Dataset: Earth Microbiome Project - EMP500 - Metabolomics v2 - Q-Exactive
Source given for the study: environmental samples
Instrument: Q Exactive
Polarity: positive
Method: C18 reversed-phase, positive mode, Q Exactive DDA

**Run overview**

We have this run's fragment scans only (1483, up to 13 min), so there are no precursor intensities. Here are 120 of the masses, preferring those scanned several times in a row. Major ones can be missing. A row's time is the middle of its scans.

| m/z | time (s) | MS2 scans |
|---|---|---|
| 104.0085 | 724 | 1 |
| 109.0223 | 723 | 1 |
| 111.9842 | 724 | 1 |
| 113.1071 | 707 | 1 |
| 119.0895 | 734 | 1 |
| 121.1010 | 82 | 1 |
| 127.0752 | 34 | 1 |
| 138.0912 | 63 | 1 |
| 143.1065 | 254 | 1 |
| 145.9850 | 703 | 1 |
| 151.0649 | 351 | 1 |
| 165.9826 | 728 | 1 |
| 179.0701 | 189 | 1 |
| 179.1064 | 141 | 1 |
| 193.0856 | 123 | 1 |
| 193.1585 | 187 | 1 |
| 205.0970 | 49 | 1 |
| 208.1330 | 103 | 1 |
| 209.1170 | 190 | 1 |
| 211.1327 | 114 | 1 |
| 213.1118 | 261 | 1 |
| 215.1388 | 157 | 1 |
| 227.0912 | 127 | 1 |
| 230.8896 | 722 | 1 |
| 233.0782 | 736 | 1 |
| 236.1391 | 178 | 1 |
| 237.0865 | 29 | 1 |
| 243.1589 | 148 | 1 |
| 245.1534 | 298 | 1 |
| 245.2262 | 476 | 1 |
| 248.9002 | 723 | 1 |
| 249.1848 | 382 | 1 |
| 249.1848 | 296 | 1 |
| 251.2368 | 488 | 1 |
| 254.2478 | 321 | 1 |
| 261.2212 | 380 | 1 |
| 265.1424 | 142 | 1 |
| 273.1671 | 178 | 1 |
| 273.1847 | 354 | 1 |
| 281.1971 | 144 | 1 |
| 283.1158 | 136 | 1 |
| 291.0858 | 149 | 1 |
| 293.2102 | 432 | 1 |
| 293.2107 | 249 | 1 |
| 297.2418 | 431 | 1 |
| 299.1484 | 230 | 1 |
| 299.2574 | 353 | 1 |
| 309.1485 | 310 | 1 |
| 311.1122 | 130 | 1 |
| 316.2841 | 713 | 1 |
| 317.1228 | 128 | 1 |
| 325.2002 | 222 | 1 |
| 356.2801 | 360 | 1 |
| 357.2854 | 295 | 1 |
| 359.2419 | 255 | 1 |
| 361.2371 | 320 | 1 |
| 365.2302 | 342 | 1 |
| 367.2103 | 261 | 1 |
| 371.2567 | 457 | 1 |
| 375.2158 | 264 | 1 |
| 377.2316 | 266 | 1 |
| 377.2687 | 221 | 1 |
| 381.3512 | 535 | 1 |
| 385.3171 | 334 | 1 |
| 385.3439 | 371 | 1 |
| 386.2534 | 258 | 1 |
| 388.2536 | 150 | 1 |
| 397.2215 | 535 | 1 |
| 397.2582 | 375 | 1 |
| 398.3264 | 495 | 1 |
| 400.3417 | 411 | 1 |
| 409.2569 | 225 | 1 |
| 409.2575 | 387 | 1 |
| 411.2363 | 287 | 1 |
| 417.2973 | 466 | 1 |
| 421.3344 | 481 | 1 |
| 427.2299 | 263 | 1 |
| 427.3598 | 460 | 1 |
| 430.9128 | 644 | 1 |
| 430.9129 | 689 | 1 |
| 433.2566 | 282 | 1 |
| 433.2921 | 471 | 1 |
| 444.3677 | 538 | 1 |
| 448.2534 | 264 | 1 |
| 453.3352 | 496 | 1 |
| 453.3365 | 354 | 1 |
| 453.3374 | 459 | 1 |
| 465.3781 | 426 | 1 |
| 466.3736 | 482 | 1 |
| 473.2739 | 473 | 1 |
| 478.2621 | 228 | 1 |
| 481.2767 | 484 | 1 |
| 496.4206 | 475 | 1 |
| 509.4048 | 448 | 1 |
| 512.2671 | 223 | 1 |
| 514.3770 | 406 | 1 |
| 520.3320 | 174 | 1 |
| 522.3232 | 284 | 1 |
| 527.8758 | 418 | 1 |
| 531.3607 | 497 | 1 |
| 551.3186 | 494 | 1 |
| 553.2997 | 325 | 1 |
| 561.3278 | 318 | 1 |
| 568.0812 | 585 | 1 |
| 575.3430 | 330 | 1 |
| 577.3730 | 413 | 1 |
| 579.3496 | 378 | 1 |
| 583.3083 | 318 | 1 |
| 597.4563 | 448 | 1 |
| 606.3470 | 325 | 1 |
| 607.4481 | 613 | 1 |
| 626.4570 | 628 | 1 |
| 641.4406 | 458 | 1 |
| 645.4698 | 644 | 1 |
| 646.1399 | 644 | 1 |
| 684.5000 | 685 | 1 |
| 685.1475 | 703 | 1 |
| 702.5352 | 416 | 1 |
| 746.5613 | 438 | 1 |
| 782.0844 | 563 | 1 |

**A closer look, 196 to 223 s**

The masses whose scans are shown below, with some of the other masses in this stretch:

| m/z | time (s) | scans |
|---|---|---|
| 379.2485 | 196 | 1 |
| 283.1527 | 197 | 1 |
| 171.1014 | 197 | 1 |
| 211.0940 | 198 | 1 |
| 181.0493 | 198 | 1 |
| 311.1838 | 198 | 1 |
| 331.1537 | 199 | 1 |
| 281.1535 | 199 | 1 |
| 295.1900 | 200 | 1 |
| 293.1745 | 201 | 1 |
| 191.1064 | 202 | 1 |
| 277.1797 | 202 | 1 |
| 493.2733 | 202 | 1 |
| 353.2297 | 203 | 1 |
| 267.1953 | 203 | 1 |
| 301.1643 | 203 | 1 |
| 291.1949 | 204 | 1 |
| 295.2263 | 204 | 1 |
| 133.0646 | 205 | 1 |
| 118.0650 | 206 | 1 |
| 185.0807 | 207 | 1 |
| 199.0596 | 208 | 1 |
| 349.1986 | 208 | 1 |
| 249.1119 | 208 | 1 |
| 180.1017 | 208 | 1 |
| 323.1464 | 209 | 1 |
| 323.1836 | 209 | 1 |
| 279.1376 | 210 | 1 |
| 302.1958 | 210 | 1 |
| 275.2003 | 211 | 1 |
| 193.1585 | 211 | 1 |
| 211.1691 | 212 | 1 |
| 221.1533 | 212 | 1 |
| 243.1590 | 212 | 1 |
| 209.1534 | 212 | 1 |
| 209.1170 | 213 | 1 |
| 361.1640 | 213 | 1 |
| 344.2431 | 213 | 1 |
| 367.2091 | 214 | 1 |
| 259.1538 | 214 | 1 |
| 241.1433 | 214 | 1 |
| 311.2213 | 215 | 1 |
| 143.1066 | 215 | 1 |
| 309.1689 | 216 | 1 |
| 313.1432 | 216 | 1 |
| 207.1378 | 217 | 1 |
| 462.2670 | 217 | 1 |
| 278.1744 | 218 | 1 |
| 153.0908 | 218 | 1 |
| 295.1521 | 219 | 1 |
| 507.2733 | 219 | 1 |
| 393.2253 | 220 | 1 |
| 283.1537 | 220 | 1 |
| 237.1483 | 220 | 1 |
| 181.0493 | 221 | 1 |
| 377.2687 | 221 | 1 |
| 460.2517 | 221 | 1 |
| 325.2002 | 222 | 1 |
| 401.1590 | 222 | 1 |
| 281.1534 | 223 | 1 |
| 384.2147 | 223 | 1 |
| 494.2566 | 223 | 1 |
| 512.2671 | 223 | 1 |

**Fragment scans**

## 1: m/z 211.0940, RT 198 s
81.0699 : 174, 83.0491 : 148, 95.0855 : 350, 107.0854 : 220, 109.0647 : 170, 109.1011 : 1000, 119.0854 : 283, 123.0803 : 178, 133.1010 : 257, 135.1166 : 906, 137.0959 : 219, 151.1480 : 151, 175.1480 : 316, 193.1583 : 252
C9H16NaO4+; most likely C9H16O4 as [M+Na]+. No structure assigned. This scan alone may not settle the call.
Structure candidates for C9H16O4 [M+Na]+, most likely first: Azelaic acid, O=C(O)CCCCCCCC(=O)O 9%; 4,6-dihydroxy-3,5,7-trimethyloxepan-2-one, CC1OC(=O)C(C)C(O)C(C)C1O 3%; not listed 88%
Annotated peaks: 137.0959 C9H13O+; 123.0803 C8H11O+; 119.0854 C9H11+; 109.1011 C8H13+; 109.0647 C7H9O+; 107.0854 C8H11+; 95.0855 C7H11+; 83.0491 C5H7O+; 81.0699 C6H9+

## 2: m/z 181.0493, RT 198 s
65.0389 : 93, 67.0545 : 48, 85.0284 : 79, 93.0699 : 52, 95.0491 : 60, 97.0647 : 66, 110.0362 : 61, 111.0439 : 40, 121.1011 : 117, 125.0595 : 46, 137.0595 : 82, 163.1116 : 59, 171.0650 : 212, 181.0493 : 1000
Tentatively Syringic acid, COc1cc(C(=O)O)cc(OC)c1O (C9H10O5, [M+H-H2O]+).
Structure candidates for C9H10O5 [M+H-H2O]+, most likely first: Syringic acid, COc1cc(C(=O)O)cc(OC)c1O 56%; 3-Hydroxy-4,5-dimethoxybenzoic acid, COc1cc(C(=O)O)cc(O)c1OC 5%; not listed 39%
Annotated peaks: 181.0493 C9H9O4+ (precursor); 137.0595 C8H9O2+; 125.0595 C7H9O2+; 111.0439 C6H7O2+; 110.0362 C6H6O2+•; 97.0647 C6H9O+; 95.0491 C6H7O+; 93.0699 C7H9+; 85.0284 C4H5O2+; 67.0545 C5H7+; 65.0389 C5H5+

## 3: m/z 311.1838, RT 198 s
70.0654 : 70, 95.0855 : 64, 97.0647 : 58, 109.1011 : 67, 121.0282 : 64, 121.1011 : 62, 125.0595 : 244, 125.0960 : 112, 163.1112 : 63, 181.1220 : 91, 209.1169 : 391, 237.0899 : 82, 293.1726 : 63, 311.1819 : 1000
Precursor loses H2O to 293.1726. Fragments with one fitting formula: 163.1112 C11H15O+, 125.0960 C8H13O+, 125.0595 C7H9O2+, 109.1011 C8H13+, 97.0647 C6H9O+, 95.0855 C7H11+, 70.0654 C4H8N+.

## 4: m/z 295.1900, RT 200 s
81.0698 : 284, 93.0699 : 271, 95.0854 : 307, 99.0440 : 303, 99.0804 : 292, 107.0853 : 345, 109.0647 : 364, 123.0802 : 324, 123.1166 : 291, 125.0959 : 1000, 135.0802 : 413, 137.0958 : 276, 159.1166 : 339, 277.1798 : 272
C17H27O4+; most likely C17H26O4 as [M+H]+. No structure assigned.
Annotated peaks: 277.1798 C17H25O3+; 159.1166 C12H15+; 137.0958 C9H13O+; 135.0802 C9H11O+; 125.0959 C8H13O+; 123.1166 C9H15+; 123.0802 C8H11O+; 109.0647 C7H9O+; 107.0853 C8H11+; 99.0804 C6H11O+; 99.0440 C5H7O2+; 95.0854 C7H11+; 93.0699 C7H9+; 81.0698 C6H9+

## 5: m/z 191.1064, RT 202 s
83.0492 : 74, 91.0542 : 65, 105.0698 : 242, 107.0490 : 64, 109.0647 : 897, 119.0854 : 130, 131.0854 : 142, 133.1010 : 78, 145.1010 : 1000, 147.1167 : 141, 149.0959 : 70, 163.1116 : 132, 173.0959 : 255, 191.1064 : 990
Ion formula C12H15O2+; adduct and structure open.
Annotated peaks: 191.1064 C12H15O2+ (precursor); 173.0959 C12H13O+; 163.1116 C11H15O+; 149.0959 C10H13O+; 147.1167 C11H15+; 145.1010 C11H13+; 133.1010 C10H13+; 131.0854 C10H11+; 119.0854 C9H11+; 109.0647 C7H9O+; 107.0490 C7H7O+; 105.0698 C8H9+; 91.0542 C7H7+; 83.0492 C5H7O+

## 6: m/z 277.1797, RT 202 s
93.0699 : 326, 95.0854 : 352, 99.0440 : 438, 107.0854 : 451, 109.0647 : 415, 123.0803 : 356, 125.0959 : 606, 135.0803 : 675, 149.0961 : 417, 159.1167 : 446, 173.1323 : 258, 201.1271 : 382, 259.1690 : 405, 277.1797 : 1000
Comes out with scan 4, and together they fit one molecule, C17H26O4, as [M+H]+ there and [M+H-H2O]+ here. That would make the ion C17H25O3+.
Annotated peaks: 277.1797 C17H25O3+ (precursor); 259.1690 C17H23O2+; 201.1271 C14H17O+; 173.1323 C13H17+; 159.1167 C12H15+; 149.0961 C10H13O+; 135.0803 C9H11O+; 125.0959 C8H13O+; 123.0803 C8H11O+; 109.0647 C7H9O+; 107.0854 C8H11+; 99.0440 C5H7O2+; 95.0854 C7H11+; 93.0699 C7H9+

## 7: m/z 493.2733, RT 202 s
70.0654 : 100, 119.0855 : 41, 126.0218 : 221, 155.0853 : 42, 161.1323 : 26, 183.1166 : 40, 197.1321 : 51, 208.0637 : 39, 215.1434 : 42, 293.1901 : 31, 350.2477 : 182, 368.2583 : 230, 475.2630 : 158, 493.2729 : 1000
Tentative formulas, best first: C26H41N2O5S+ 0.66. If C26H41N2O5S+: assigned ions: 475.2630 C26H39N2O4S+, 368.2583 C24H34NO2+, 350.2477 C24H32NO+, 293.1901 C21H25O+, 215.1434 C15H19O+, 208.0637 C7H14NO4S+, 197.1321 C15H17+, 183.1166 C14H15+, 161.1323 C12H17+, 155.0853 C12H11+, 126.0218 C2H8NO3S+, 119.0855 C9H11+, 70.0654 C4H8N+. Precursor loses H2O to 475.2630.

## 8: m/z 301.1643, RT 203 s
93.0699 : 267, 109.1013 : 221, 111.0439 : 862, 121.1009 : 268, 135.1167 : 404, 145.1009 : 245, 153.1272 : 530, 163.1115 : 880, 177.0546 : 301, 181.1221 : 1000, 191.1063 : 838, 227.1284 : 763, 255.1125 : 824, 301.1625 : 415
Ion formula probably C15H25O6+.
Annotated peaks: 301.1625 C15H25O6+ (precursor); 227.1284 C12H19O4+; 191.1063 C12H15O2+; 181.1221 C11H17O2+; 163.1115 C11H15O+; 153.1272 C10H17O+; 145.1009 C11H13+; 135.1167 C10H15+; 111.0439 C6H7O2+; 109.1013 C8H13+; 93.0699 C7H9+

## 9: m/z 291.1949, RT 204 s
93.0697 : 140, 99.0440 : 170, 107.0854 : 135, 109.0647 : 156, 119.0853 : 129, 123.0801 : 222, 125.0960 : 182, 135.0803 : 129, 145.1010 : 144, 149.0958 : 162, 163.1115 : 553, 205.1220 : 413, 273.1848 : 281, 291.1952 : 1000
Ion formula C18H27O3+; adduct and structure open.
Annotated peaks: 291.1952 C18H27O3+ (precursor); 273.1848 C18H25O2+; 205.1220 C13H17O2+; 163.1115 C11H15O+; 149.0958 C10H13O+; 145.1010 C11H13+; 135.0803 C9H11O+; 125.0960 C8H13O+; 123.0801 C8H11O+; 119.0853 C9H11+; 109.0647 C7H9O+; 107.0854 C8H11+; 99.0440 C5H7O2+; 93.0697 C7H9+

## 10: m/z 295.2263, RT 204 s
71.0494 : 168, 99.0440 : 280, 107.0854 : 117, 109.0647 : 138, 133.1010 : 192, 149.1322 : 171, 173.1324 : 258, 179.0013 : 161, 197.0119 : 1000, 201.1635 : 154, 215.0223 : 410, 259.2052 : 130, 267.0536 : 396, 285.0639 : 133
C18H31O3+; most likely C18H30O3 as [M+H]+. No structure assigned. Much of the strong signal is not assigned to this ion.

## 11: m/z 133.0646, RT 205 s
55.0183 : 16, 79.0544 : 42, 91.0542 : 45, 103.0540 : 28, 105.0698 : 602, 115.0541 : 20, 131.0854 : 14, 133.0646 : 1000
Ion formula C9H9O+; adduct and structure open.
Annotated peaks: 133.0646 C9H9O+ (precursor); 105.0698 C8H9+; 103.0540 C8H7+; 91.0542 C7H7+; 79.0544 C6H7+

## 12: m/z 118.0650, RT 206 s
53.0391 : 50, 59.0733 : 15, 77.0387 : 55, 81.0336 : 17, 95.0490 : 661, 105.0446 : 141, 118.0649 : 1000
Ion formula probably C8H8N+.

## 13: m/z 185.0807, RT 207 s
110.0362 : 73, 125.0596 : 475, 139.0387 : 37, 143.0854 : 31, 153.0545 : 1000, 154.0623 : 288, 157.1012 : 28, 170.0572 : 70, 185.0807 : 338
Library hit: 3,4,5-Trimethoxyphenol; C9H12O4; [M+H]+; COc1cc(O)cc(OC)c1OC.
Annotated peaks: 185.0807 C9H13O4+ (precursor); 154.0623 C8H10O3+•; 153.0545 C8H9O3+; 139.0387 C7H7O3+; 125.0596 C7H9O2+

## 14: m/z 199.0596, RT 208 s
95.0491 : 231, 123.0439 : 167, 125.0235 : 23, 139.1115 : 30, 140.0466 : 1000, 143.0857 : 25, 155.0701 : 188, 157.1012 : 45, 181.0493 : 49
Putatively Syringic acid (C9H10O5, [M+H]+): COc1cc(C(=O)O)cc(OC)c1O.
Annotated peaks: 181.0493 C9H9O4+; 155.0701 C8H11O3+; 140.0466 C7H8O3+•; 125.0235 C6H5O3+; 123.0439 C7H7O2+; 95.0491 C6H7O+

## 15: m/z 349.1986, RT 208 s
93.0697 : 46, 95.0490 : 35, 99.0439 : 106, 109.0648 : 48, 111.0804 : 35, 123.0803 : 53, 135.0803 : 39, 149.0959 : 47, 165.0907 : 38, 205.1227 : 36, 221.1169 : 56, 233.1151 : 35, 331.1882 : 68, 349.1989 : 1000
C18H30NaO5+; most likely C18H30O5 as [M+Na]+. No structure assigned. This ion alone may not settle the call.
Annotated peaks: 349.1989 C18H30NaO5+ (precursor); 331.1882 C18H28NaO4+; 233.1151 C12H18NaO3+; 221.1169 C13H17O3+; 205.1227 C13H17O2+; 165.0907 C10H13O2+; 149.0959 C10H13O+; 135.0803 C9H11O+; 123.0803 C8H11O+; 111.0804 C7H11O+; 109.0648 C7H9O+; 99.0439 C5H7O2+; 95.0490 C6H7O+; 93.0697 C7H9+

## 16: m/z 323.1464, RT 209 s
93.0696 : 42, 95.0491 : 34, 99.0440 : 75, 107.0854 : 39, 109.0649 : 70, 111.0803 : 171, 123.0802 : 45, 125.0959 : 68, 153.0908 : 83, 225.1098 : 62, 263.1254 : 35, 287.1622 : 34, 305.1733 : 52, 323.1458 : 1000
C15H24NaO6+; most likely C15H24O6 as [M+Na]+. No structure assigned.
Annotated peaks: 323.1458 C15H24NaO6+ (precursor); 263.1254 C13H20NaO4+; 225.1098 C10H18NaO4+; 153.0908 C9H13O2+; 125.0959 C8H13O+; 123.0802 C8H11O+; 111.0803 C7H11O+; 109.0649 C7H9O+; 107.0854 C8H11+; 99.0440 C5H7O2+; 95.0491 C6H7O+; 93.0696 C7H9+

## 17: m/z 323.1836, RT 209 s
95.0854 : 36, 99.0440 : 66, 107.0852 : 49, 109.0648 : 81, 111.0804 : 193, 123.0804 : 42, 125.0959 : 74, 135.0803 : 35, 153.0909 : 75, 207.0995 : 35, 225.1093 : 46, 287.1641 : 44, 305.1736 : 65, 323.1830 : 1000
Precursor loses H2O to 305.1736. Fragments with one fitting formula: 153.0909 C9H13O2+, 135.0803 C9H11O+, 125.0959 C8H13O+, 123.0804 C8H11O+, 111.0804 C7H11O+, 109.0648 C7H9O+, 107.0852 C8H11+, 99.0440 C5H7O2+, 95.0854 C7H11+.

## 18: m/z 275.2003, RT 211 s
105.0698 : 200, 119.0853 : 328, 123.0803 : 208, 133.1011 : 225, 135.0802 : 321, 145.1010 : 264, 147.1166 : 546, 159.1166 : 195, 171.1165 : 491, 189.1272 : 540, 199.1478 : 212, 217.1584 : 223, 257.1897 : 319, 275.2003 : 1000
Ion formula C18H27O2+; adduct and structure open.
Annotated peaks: 275.2003 C18H27O2+ (precursor); 257.1897 C18H25O+; 217.1584 C15H21O+; 199.1478 C15H19+; 189.1272 C13H17O+; 171.1165 C13H15+; 159.1166 C12H15+; 147.1166 C11H15+; 145.1010 C11H13+; 135.0802 C9H11O+; 133.1011 C10H13+; 123.0803 C8H11O+; 119.0853 C9H11+; 105.0698 C8H9+

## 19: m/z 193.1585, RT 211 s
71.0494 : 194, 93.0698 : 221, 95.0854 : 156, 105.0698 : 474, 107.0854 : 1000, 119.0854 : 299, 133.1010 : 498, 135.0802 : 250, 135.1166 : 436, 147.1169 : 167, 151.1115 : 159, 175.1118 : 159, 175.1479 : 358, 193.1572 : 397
Ion formula C13H21O+; adduct and structure open.
Annotated peaks: 193.1572 C13H21O+ (precursor); 175.1479 C13H19+; 151.1115 C10H15O+; 147.1169 C11H15+; 135.1166 C10H15+; 135.0802 C9H11O+; 133.1010 C10H13+; 119.0854 C9H11+; 107.0854 C8H11+; 105.0698 C8H9+; 95.0854 C7H11+; 93.0698 C7H9+; 71.0494 C4H7O+

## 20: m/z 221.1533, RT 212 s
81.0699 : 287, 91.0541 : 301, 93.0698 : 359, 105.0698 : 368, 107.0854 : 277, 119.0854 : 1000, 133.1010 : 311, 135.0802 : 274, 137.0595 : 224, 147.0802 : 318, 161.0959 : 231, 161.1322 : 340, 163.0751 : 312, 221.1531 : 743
Ion formula C14H21O2+; adduct and structure open.
Annotated peaks: 221.1531 C14H21O2+ (precursor); 163.0751 C10H11O2+; 161.1322 C12H17+; 161.0959 C11H13O+; 147.0802 C10H11O+; 137.0595 C8H9O2+; 135.0802 C9H11O+; 133.1010 C10H13+; 119.0854 C9H11+; 107.0854 C8H11+; 105.0698 C8H9+; 93.0698 C7H9+; 91.0541 C7H7+; 81.0699 C6H9+

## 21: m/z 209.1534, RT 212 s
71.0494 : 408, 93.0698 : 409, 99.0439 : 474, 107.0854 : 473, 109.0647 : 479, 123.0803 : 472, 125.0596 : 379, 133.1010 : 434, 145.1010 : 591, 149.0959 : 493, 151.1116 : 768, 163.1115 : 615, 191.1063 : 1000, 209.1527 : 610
C13H21O2+; most likely C13H20O2 as [M+H]+. No structure assigned.
Annotated peaks: 209.1527 C13H21O2+ (precursor); 163.1115 C11H15O+; 151.1116 C10H15O+; 149.0959 C10H13O+; 145.1010 C11H13+; 133.1010 C10H13+; 125.0596 C7H9O2+; 123.0803 C8H11O+; 109.0647 C7H9O+; 107.0854 C8H11+; 99.0439 C5H7O2+; 93.0698 C7H9+; 71.0494 C4H7O+

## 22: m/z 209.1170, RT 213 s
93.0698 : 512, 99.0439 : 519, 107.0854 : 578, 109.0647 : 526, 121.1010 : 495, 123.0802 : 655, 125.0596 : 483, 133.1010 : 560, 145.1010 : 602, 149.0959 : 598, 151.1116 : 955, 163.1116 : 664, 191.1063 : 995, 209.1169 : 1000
Ion formula C12H17O3+; adduct and structure open.
Annotated peaks: 209.1169 C12H17O3+ (precursor); 191.1063 C12H15O2+; 163.1116 C11H15O+; 151.1116 C10H15O+; 149.0959 C10H13O+; 145.1010 C11H13+; 133.1010 C10H13+; 125.0596 C7H9O2+; 123.0802 C8H11O+; 109.0647 C7H9O+; 107.0854 C8H11+; 99.0439 C5H7O2+; 93.0698 C7H9+

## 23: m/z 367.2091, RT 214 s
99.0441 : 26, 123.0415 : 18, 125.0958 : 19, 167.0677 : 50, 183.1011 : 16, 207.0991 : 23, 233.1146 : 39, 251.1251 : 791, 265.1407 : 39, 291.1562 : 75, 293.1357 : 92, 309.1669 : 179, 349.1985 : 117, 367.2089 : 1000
C18H32NaO6+; most likely C18H32O6 as [M+Na]+. No structure assigned.
Annotated peaks: 367.2089 C18H32NaO6+ (precursor); 349.1985 C18H30NaO5+; 309.1669 C15H26NaO5+; 293.1357 C14H22NaO5+; 291.1562 C15H24NaO4+; 265.1407 C13H22NaO4+; 251.1251 C12H20NaO4+; 233.1146 C12H18NaO3+; 167.0677 C7H12NaO3+

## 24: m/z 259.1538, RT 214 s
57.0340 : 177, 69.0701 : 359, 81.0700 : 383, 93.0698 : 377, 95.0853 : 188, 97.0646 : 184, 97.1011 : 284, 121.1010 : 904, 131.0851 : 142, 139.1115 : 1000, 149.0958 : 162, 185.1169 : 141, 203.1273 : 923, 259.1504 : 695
Tentative formulas, best first: C13H23O5+ 0.85. The first would be C13H22O5 as [M+H]+. If C13H23O5+: fragments: 203.1273 C10H19O4+, 185.1169 C10H17O3+, 149.0958 C10H13O+, 139.1115 C9H15O+, 131.0851 C10H11+, 97.1011 C7H13+, 97.0646 C6H9O+, 95.0853 C7H11+, 93.0698 C7H9+, 81.0700 C6H9+, 69.0701 C5H9+, 57.0340 C3H5O+. Precursor loses C6H10O5 to 97.1011.

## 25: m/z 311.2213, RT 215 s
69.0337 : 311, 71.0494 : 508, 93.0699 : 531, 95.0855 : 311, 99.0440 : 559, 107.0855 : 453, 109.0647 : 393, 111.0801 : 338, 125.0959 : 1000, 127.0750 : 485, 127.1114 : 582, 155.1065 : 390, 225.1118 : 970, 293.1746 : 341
Ion formula C18H31O4+; adduct and structure open.
Annotated peaks: 225.1118 C12H17O4+; 155.1065 C9H15O2+; 127.1114 C8H15O+; 127.0750 C7H11O2+; 125.0959 C8H13O+; 111.0801 C7H11O+; 109.0647 C7H9O+; 107.0855 C8H11+; 99.0440 C5H7O2+; 95.0855 C7H11+; 93.0699 C7H9+; 71.0494 C4H7O+; 69.0337 C4H5O+

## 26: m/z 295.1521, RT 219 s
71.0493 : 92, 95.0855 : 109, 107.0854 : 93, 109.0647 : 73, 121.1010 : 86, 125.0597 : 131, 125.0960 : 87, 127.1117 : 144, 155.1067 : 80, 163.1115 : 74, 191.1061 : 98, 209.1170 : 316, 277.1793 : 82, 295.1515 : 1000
Tentative formulas, best first: C14H24NaO5+ 0.16. Fragments with one fitting formula: 163.1115 C11H15O+, 155.1067 C9H15O2+, 127.1117 C8H15O+, 125.0960 C8H13O+, 125.0597 C7H9O2+, 109.0647 C7H9O+, 107.0854 C8H11+, 95.0855 C7H11+, 71.0493 C4H7O+.

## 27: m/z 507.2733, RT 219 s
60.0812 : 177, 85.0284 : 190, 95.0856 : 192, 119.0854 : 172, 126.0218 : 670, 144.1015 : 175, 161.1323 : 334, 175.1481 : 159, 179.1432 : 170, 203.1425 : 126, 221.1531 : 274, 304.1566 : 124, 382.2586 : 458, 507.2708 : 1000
C23H43N2O8S+; most likely C23H42N2O8S as [M+H]+. No structure assigned.
Structure candidates for C23H42N2O8S [M+H]+, most likely first: C[N+](C)(C)CC(CC(=O)[O-])OC(=O)CCCCCCCC=CCCCC(=O)NCCS(=O)(=O)O (in silico) 11%; not listed 89%
Annotated peaks: 507.2708 C23H43N2O8S+ (precursor); 382.2586 C21H36NO5+; 304.1566 C14H26NO4S+; 221.1531 C14H21O2+; 203.1425 C14H19O+; 179.1432 C12H19O+; 175.1481 C13H19+; 161.1323 C12H17+; 144.1015 C7H14NO2+; 126.0218 C2H8NO3S+; 119.0854 C9H11+; 95.0856 C7H11+; 85.0284 C4H5O2+; 60.0812 C3H10N+

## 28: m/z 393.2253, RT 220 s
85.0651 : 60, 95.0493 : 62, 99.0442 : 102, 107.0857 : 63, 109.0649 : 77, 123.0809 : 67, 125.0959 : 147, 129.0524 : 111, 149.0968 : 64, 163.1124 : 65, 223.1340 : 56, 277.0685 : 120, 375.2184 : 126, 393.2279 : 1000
C22H33O6+; most likely C22H32O6 as [M+H]+. No structure assigned.
Annotated peaks: 393.2279 C22H33O6+ (precursor); 163.1124 C11H15O+; 149.0968 C10H13O+; 125.0959 C8H13O+; 123.0809 C8H11O+; 109.0649 C7H9O+; 107.0857 C8H11+; 99.0442 C5H7O2+; 95.0493 C6H7O+; 85.0651 C5H9O+

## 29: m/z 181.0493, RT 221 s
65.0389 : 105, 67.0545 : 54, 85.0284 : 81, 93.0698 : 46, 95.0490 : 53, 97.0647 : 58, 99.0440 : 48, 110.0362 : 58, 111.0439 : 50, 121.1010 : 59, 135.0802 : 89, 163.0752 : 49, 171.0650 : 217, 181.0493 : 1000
Tentatively Syringic acid, COc1cc(C(=O)O)cc(OC)c1O (C9H10O5, [M+H-H2O]+).
Structure candidates for C9H10O5 [M+H-H2O]+, most likely first: Syringic acid, COc1cc(C(=O)O)cc(OC)c1O 56%; 3-Hydroxy-4,5-dimethoxybenzoic acid, COc1cc(C(=O)O)cc(O)c1OC 5%; not listed 39%
Annotated peaks: 181.0493 C9H9O4+ (precursor); 111.0439 C6H7O2+; 110.0362 C6H6O2+•; 99.0440 C5H7O2+; 97.0647 C6H9O+; 95.0490 C6H7O+; 93.0698 C7H9+; 85.0284 C4H5O2+; 67.0545 C5H7+; 65.0389 C5H5+

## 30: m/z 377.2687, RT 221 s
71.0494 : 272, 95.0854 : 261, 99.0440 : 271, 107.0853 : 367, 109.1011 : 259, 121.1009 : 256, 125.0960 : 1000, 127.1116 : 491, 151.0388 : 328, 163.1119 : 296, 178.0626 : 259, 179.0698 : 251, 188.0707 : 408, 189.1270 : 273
C23H37O4+; most likely C23H36O4 as [M+H]+. No structure assigned.
Annotated peaks: 189.1270 C13H17O+; 179.0698 C10H11O3+; 178.0626 C10H10O3+•; 163.1119 C11H15O+; 151.0388 C8H7O3+; 127.1116 C8H15O+; 125.0960 C8H13O+; 109.1011 C8H13+; 107.0853 C8H11+; 99.0440 C5H7O2+; 95.0854 C7H11+; 71.0494 C4H7O+

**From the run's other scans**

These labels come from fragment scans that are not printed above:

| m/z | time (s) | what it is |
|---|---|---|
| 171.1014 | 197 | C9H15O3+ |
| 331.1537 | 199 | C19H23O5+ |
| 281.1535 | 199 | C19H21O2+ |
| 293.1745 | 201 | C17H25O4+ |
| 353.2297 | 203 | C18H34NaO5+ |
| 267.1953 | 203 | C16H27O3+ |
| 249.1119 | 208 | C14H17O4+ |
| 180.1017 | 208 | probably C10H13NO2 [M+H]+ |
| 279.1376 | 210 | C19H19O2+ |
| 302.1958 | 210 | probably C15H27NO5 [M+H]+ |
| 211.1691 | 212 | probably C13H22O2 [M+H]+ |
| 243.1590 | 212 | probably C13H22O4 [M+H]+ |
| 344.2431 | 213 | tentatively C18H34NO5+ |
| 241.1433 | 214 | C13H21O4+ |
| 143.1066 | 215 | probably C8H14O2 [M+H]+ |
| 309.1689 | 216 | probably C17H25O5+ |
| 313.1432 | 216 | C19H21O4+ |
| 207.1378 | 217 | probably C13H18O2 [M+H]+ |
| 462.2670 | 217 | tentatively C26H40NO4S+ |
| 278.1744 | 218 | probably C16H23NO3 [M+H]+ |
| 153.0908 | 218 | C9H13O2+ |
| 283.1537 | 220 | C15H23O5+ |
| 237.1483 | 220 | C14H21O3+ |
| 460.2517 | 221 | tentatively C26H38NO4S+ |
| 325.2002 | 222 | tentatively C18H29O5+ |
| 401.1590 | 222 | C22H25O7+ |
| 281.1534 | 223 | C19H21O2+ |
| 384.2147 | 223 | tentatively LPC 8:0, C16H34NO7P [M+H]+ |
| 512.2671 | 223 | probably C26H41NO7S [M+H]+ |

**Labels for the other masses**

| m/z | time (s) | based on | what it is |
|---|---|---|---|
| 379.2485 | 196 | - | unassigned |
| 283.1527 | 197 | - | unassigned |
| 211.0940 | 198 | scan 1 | probably C9H16O4 [M+Na]+ |
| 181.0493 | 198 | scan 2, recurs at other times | tentatively Syringic acid, C9H10O5 [M+H-H2O]+ (perhaps background, or a peak's tail) |
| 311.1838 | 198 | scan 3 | unassigned |
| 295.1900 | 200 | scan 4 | probably C17H26O4 [M+H]+ |
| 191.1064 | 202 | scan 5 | C12H15O2+ |
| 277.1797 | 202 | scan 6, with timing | probably [M+H-H2O]+ of the molecule that gives 295.1900 (C17H26O4) |
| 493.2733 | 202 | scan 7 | unassigned |
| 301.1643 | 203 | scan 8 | tentatively C15H25O6+ |
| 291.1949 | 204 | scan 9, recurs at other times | C18H27O3+ (perhaps background, or a peak's tail) |
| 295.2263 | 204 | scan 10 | probably C18H30O3 [M+H]+ (the spectrum may be mixed) |
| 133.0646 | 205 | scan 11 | C9H9O+ |
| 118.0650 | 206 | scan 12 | tentatively C8H8N+ |
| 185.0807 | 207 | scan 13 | putatively 3,4,5-Trimethoxyphenol, C9H12O4 [M+H]+ |
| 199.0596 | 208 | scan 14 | putatively Syringic acid, C9H10O5 [M+H]+ |
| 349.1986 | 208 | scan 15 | probably C18H30O5 [M+Na]+ |
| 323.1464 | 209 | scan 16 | probably C15H24O6 [M+Na]+ |
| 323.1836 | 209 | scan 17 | unassigned |
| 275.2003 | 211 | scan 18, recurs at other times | C18H27O2+ (perhaps background, or a peak's tail) |
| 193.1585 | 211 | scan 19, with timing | probably [M+H-H2O]+ of the molecule that gives 211.1691 (C13H22O2) |
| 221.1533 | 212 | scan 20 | C14H21O2+ |
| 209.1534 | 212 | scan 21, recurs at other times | probably C13H20O2 [M+H]+ (perhaps background, or a peak's tail) |
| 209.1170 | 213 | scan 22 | C12H17O3+ |
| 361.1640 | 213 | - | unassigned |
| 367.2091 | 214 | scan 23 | probably C18H32O6 [M+Na]+ |
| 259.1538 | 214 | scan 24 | unassigned |
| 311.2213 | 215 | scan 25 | C18H31O4+ |
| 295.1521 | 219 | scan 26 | unassigned |
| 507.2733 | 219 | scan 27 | probably C23H42N2O8S [M+H]+ |
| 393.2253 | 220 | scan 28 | probably C22H32O6 [M+H]+ |
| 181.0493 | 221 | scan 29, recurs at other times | tentatively Syringic acid, C9H10O5 [M+H-H2O]+ (perhaps background, or a peak's tail) |
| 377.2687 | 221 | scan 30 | probably C23H36O4 [M+H]+ |
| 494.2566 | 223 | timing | probably [M+H-H2O]+ of the molecule that gives 512.2671 (C26H41NO7S) |

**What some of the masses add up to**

- At 200 s, 2 masses probably come from one molecule, C17H26O4: 295.1900 [M+H]+ and 277.1797 [M+H-H2O]+.
- At 212 s, 2 masses probably come from one molecule, C13H22O2: 211.1691 [M+H]+ and 193.1585 [M+H-H2O]+.
- At 223 s, 2 masses probably come from one molecule, C26H41NO7S: 512.2671 [M+H]+ and 494.2566 [M+H-H2O]+.